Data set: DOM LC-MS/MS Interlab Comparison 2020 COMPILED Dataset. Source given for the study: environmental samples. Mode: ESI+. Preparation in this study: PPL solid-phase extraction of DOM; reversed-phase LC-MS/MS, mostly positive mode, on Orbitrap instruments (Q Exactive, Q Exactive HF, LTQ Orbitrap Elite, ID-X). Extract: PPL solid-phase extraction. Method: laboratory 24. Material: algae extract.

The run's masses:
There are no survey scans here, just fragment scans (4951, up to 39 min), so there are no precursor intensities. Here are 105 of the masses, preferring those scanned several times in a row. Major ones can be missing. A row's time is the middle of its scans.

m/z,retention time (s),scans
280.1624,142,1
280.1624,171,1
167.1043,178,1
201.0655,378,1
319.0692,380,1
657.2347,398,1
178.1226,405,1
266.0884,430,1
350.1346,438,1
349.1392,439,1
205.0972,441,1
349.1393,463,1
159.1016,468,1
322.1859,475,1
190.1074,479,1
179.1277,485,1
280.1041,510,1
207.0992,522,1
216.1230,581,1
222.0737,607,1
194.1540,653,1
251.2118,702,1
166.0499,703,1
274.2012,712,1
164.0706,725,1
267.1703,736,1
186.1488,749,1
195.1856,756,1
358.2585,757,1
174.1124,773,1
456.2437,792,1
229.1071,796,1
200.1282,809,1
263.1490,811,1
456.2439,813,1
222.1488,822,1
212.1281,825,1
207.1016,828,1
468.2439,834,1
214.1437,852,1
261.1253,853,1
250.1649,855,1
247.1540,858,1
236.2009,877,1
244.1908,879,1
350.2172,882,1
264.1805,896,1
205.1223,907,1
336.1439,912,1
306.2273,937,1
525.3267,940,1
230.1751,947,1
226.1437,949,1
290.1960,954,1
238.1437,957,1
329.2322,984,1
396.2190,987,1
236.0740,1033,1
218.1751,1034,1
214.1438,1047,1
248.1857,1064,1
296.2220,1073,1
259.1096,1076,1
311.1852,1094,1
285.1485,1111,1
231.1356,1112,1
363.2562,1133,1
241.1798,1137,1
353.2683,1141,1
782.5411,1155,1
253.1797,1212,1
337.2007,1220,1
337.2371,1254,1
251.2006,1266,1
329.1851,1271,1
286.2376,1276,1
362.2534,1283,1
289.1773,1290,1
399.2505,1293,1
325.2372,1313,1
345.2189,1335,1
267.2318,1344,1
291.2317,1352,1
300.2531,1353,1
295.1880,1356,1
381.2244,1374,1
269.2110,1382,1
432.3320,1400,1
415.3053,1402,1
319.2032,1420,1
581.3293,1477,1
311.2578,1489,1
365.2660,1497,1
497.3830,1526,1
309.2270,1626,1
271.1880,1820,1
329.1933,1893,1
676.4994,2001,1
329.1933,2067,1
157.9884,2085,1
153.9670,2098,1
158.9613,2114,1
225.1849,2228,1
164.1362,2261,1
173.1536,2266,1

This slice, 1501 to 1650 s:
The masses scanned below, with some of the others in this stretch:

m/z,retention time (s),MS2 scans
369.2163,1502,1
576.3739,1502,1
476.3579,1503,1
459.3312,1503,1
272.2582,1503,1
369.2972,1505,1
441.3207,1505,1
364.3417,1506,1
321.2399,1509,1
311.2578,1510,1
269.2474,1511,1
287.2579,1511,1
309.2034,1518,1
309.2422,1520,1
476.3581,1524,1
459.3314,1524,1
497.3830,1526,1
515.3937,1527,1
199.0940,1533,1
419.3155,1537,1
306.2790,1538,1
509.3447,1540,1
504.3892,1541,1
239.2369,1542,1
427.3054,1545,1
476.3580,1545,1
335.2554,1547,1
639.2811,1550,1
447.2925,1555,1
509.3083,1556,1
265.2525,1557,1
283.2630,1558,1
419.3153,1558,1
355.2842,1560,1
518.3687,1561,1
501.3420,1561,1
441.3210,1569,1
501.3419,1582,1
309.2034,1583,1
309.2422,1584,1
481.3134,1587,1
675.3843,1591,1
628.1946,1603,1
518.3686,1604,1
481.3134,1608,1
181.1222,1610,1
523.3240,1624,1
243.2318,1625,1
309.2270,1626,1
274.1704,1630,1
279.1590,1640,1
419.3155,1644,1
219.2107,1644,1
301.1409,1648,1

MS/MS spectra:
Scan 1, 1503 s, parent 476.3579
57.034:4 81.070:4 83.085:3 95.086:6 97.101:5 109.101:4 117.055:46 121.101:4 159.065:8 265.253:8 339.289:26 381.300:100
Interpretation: C25H50NO7+; most likely C25H46O7 as [M+NH4]+. No structure assigned.
Peak assignments:
57.034: C3H5O+
95.086: C7H11+
97.101: C7H13+
117.055: C5H9O3+
159.065: C7H11O4+
265.253: C18H33O+
339.289: C21H39O3+
381.300: C23H41O4+
Ranked candidates for C25H46O7 [M+NH4]+:
CCCCCCCCCCCCCCCC(CC(=O)OC(CO)COC(C)=O)OC(C)=O 0.09
none of these 0.91

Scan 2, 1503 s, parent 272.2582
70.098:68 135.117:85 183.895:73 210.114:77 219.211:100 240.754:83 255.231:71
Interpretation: Composition C16H34NO2+; not identified further.

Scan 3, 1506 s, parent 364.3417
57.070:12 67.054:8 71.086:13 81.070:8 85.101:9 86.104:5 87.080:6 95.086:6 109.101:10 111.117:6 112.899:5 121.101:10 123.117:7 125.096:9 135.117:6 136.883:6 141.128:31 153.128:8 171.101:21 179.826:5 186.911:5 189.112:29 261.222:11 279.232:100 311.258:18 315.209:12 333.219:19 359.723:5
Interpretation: Tentative composition C20H46NO4+. This spectrum alone may not be enough to confirm it. Some main peaks are unassigned, so the spectrum may be mixed.

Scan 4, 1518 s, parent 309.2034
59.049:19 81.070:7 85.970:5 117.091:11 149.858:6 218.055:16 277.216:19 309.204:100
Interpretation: Composition C16H30NaO4+; not identified further. Another ion of the same compound would help confirm this.

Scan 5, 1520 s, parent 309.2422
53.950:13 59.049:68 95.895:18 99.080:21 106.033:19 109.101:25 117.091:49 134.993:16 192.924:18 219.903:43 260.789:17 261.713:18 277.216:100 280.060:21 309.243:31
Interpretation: Tentative composition C19H33O3+.
Peak assignments:
59.049: C3H7O+
99.080: C6H11O+
109.101: C8H13+
117.091: C6H13O2+
277.216: C18H29O2+
309.243: precursor

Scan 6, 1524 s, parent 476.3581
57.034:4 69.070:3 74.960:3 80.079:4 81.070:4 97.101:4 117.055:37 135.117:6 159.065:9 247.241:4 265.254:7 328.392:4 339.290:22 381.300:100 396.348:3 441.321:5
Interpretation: C25H50NO7+; most likely C25H46O7 as [M+NH4]+. No structure assigned.
Peak assignments:
57.034: C3H5O+
81.070: C6H9+
117.055: C5H9O3+
135.117: C10H15+
159.065: C7H11O4+
339.290: C21H39O3+
381.300: C23H41O4+
441.321: C25H45O6+
Ranked candidates for C25H46O7 [M+NH4]+:
CCCCCCCCCCCCCCCC(CC(=O)OC(CO)COC(C)=O)OC(C)=O 0.09
none of these 0.91

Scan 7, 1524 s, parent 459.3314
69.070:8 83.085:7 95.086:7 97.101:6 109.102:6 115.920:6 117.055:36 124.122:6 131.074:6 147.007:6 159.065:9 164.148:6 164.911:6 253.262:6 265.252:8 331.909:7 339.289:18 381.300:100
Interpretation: Comes out with scan 6, and the two masses fit one molecule, C25H46O7, as [M+NH4]+ there and [M+H]+ here. So this ion is probably C25H47O7+.
Peak assignments:
69.070: C5H9+
83.085: C6H11+
95.086: C7H11+
97.101: C7H13+
109.102: C8H13+
117.055: C5H9O3+
159.065: C7H11O4+
265.252: C18H33O+
339.289: C21H39O3+
381.300: C23H41O4+
Ranked candidates for C25H46O7 [M+H]+:
CCCCCCCCCCCCCCCC(CC(=O)OC(CO)COC(C)=O)OC(C)=O 0.09
none of these 0.91

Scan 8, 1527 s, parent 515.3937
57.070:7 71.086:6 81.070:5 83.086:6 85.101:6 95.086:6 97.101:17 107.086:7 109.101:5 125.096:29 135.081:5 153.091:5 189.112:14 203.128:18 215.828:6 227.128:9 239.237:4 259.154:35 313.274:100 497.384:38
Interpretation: C29H55O7+; most likely C29H54O7 as [M+H]+. No structure assigned. Class: Glycerolipids.
Peak assignments:
57.070: C4H9+
71.086: C5H11+
81.070: C6H9+
83.086: C6H11+
85.101: C6H13+
95.086: C7H11+
97.101: C7H13+
107.086: C8H11+
109.101: C8H13+
125.096: C8H13O+
135.081: C9H11O+
153.091: C9H13O2+
189.112: C9H17O4+
203.128: C10H19O4+
227.128: C12H19O4+
259.154: C13H23O5+
313.274: C19H37O3+
497.384: C29H53O6+
Ranked candidates for C29H54O7 [M+H]+:
CCCCCCCCCCCCCCCC(=O)OCC(CO)OC(=O)CCCCCCCC(=O)OC (in silico) 0.06
CCCCCCCCCCCCCCCC(=O)OC(CO)COC(=O)CCCCCCCC(=O)OC (in silico) 0.05
none of these 0.89

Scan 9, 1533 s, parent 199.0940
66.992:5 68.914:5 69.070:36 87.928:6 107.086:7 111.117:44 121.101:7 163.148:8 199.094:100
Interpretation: Tentative composition C8H16NaO4+.
Peak assignments:
69.070: C5H9+
107.086: C8H11+
199.094: precursor

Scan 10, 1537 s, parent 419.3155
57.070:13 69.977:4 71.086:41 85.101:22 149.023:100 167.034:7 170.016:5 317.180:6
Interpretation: Precursor ion composition C26H43O4+; no structure assigned.
Peak assignments:
57.070: C4H9+
71.086: C5H11+
85.101: C6H13+
149.023: C8H5O3+
167.034: C8H7O4+

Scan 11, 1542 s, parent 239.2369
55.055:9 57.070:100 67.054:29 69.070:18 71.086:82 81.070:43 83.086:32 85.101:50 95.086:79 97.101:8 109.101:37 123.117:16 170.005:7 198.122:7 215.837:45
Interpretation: Composition C16H31O+; not identified further.
Peak assignments:
55.055: C4H7+
57.070: C4H9+
67.054: C5H7+
69.070: C5H9+
71.086: C5H11+
81.070: C6H9+
83.086: C6H11+
85.101: C6H13+
95.086: C7H11+
97.101: C7H13+
109.101: C8H13+
123.117: C9H15+

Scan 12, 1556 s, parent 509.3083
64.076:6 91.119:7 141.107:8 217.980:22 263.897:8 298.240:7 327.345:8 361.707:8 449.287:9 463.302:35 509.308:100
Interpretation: Composition C26H46NaO8+; not identified further. A better scan would help confirm this.

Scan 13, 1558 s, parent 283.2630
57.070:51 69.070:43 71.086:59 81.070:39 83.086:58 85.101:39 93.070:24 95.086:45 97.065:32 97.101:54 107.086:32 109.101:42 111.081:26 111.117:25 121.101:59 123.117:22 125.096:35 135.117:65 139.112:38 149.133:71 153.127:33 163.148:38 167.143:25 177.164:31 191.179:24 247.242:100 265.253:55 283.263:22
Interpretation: Composition C18H35O2+; not identified further.
Peak assignments:
57.070: C4H9+
69.070: C5H9+
71.086: C5H11+
81.070: C6H9+
83.086: C6H11+
85.101: C6H13+
93.070: C7H9+
95.086: C7H11+
97.065: C6H9O+
97.101: C7H13+
107.086: C8H11+
109.101: C8H13+
111.081: C7H11O+
111.117: C8H15+
123.117: C9H15+
125.096: C8H13O+
135.117: C10H15+
139.112: C9H15O+
149.133: C11H17+
153.127: C10H17O+
167.143: C11H19O+
247.242: C18H31+
265.253: C18H33O+
283.263: precursor

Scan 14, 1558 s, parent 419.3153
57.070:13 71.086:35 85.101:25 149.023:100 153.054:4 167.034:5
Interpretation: The ion is best explained as C26H43O4+.
Peak assignments:
57.070: C4H9+
71.086: C5H11+
85.101: C6H13+
149.023: C8H5O3+
167.034: C8H7O4+

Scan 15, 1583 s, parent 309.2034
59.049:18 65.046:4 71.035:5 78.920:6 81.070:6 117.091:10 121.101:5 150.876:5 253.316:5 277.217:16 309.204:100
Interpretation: Tentative composition C16H30NaO4+. This spectrum alone may not be enough to confirm it.

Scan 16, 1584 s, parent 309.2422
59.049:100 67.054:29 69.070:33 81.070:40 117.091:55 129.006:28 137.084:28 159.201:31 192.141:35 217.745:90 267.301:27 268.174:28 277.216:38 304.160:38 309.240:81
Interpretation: Tentative composition C19H33O3+.

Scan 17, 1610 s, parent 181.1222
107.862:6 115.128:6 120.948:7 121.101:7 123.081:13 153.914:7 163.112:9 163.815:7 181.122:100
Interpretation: C11H17O2+; most likely C11H16O2 as [M+H]+. No structure assigned.

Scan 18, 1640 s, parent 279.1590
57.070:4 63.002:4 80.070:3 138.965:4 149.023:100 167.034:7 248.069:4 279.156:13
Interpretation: Tentatively MEHP, CCCCC(CC)COC(=O)c1ccccc1C(=O)O or a related isomer (C16H22O4, [M+H]+). Class: Benzene and substituted derivatives.
Peak assignments:
57.070: C4H9+
149.023: C8H5O3+
167.034: C8H7O4+
279.156: precursor
Ranked candidates for C16H22O4 [M+H]+:
MEHP, CCCCC(CC)COC(=O)c1ccccc1C(=O)O 0.33
Octyl hydrogen phthalate, CCCCCCCCOC(=O)c1ccccc1C(=O)O 0.04
none of these 0.63

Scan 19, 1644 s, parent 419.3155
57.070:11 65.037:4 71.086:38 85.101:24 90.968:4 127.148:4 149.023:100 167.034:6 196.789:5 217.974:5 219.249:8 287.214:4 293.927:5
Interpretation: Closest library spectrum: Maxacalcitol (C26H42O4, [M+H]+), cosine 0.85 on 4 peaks; too weak to name it. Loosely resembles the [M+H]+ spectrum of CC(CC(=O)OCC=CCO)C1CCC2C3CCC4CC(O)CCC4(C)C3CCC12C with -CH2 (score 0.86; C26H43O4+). Tentative formulas, best first: C26H43O4+ 0.88. Assuming C26H43O4+: assigned ions: 167.034 C8H7O4+, 149.023 C8H5O3+, 127.148 C9H19+, 85.101 C6H13+, 71.086 C5H11+, 57.070 C4H9+.

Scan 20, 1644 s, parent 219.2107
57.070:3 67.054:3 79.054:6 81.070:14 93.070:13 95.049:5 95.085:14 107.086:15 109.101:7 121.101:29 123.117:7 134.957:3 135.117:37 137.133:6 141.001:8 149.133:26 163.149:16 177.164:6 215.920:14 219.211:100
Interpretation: Composition C16H27+; not identified further.
Peak assignments:
57.070: C4H9+
67.054: C5H7+
79.054: C6H7+
81.070: C6H9+
93.070: C7H9+
95.085: C7H11+
107.086: C8H11+
109.101: C8H13+
123.117: C9H15+
135.117: C10H15+
137.133: C10H17+
149.133: C11H17+
163.149: C12H19+
177.164: C13H21+
219.211: precursor

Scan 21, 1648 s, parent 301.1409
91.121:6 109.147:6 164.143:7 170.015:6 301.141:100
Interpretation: Tentative composition C16H22NaO4+. Another ion of the same compound would help confirm this.

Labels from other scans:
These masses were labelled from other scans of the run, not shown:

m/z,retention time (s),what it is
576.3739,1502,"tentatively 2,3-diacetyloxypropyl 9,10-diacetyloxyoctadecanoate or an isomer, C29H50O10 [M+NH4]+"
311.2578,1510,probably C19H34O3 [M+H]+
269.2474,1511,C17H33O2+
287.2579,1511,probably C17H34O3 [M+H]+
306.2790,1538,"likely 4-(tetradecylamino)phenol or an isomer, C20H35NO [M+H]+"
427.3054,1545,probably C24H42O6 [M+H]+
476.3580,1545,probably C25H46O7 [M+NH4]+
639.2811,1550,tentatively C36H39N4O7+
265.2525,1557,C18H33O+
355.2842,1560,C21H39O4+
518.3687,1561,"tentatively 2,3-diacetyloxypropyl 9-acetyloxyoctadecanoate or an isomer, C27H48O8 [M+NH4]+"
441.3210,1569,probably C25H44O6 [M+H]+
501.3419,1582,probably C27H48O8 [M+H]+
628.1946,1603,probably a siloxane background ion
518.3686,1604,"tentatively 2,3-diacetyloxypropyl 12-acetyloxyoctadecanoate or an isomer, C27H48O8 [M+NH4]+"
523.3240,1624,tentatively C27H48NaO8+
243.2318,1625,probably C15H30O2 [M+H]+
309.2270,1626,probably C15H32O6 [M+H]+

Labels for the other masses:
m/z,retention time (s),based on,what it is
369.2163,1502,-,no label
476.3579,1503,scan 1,probably C25H46O7 [M+NH4]+
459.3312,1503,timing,probably [M+H]+ of the molecule that gives 476.3579 (C25H46O7)
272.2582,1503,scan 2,probably C16H34NO2+
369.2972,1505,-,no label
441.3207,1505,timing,probably [M+H-H2O]+ of the molecule that gives 476.3579 (C25H46O7)
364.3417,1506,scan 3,tentatively C20H46NO4+ (the spectrum may be mixed)
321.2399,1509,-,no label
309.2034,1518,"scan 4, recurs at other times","probably C16H30NaO4+ (perhaps background, or a peak's tail)"
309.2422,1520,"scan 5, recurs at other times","tentatively C19H33O3+ (perhaps background, or a peak's tail)"
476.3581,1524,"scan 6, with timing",probably [M+NH4]+ of the molecule that gives 459.3314 (C25H46O7)
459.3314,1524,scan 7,probably C25H46O7 [M+H]+
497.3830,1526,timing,probably [M+H-H2O]+ of the molecule that gives 515.3937 (C29H54O7)
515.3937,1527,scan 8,probably C29H54O7 [M+H]+
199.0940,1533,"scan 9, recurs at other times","tentatively C8H16NaO4+ (perhaps background, or a peak's tail)"
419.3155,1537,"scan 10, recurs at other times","C26H43O4+ (perhaps background, or a peak's tail)"
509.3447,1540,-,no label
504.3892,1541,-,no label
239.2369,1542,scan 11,C16H31O+
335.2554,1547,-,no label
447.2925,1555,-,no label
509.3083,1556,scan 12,probably C26H46NaO8+
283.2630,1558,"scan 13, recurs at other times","C18H35O2+ (perhaps background, or a peak's tail)"
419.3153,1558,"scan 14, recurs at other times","C26H43O4+ (perhaps background, or a peak's tail)"
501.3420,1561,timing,probably [M+H]+ of the molecule that gives 518.3687 (C27H48O8)
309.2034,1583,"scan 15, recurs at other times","tentatively C16H30NaO4+ (perhaps background, or a peak's tail)"
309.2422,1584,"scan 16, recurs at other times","tentatively C19H33O3+ (perhaps background, or a peak's tail)"
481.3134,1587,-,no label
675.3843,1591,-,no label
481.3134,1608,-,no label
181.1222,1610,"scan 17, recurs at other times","probably C11H16O2 [M+H]+ (perhaps background, or a peak's tail)"
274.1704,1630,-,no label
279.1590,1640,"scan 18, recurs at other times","tentatively MEHP or an isomer, C16H22O4 [M+H]+, usually a lab contaminant (perhaps background, or a peak's tail)"
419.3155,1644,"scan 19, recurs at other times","no label (perhaps background, or a peak's tail)"
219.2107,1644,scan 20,C16H27+
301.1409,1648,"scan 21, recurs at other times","tentatively C16H22NaO4+ (perhaps background, or a peak's tail)"

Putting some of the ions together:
- At 1503 s, 3 masses probably come from one molecule, C25H46O7: 476.3579 [M+NH4]+, 459.3312 [M+H]+ and 441.3207 [M+H-H2O]+.
- At 1524 s, 2 masses probably come from one molecule, C25H46O7: 459.3314 [M+H]+ and 476.3581 [M+NH4]+.
- At 1527 s, 2 masses probably come from one molecule, C29H54O7: 515.3937 [M+H]+ and 497.3830 [M+H-H2O]+.
- At 1561 s, 2 masses probably come from one molecule, tentatively 2,3-diacetyloxypropyl 9-acetyloxyoctadecanoate or an isomer (C27H48O8): 518.3687 [M+NH4]+ and 501.3420 [M+H]+.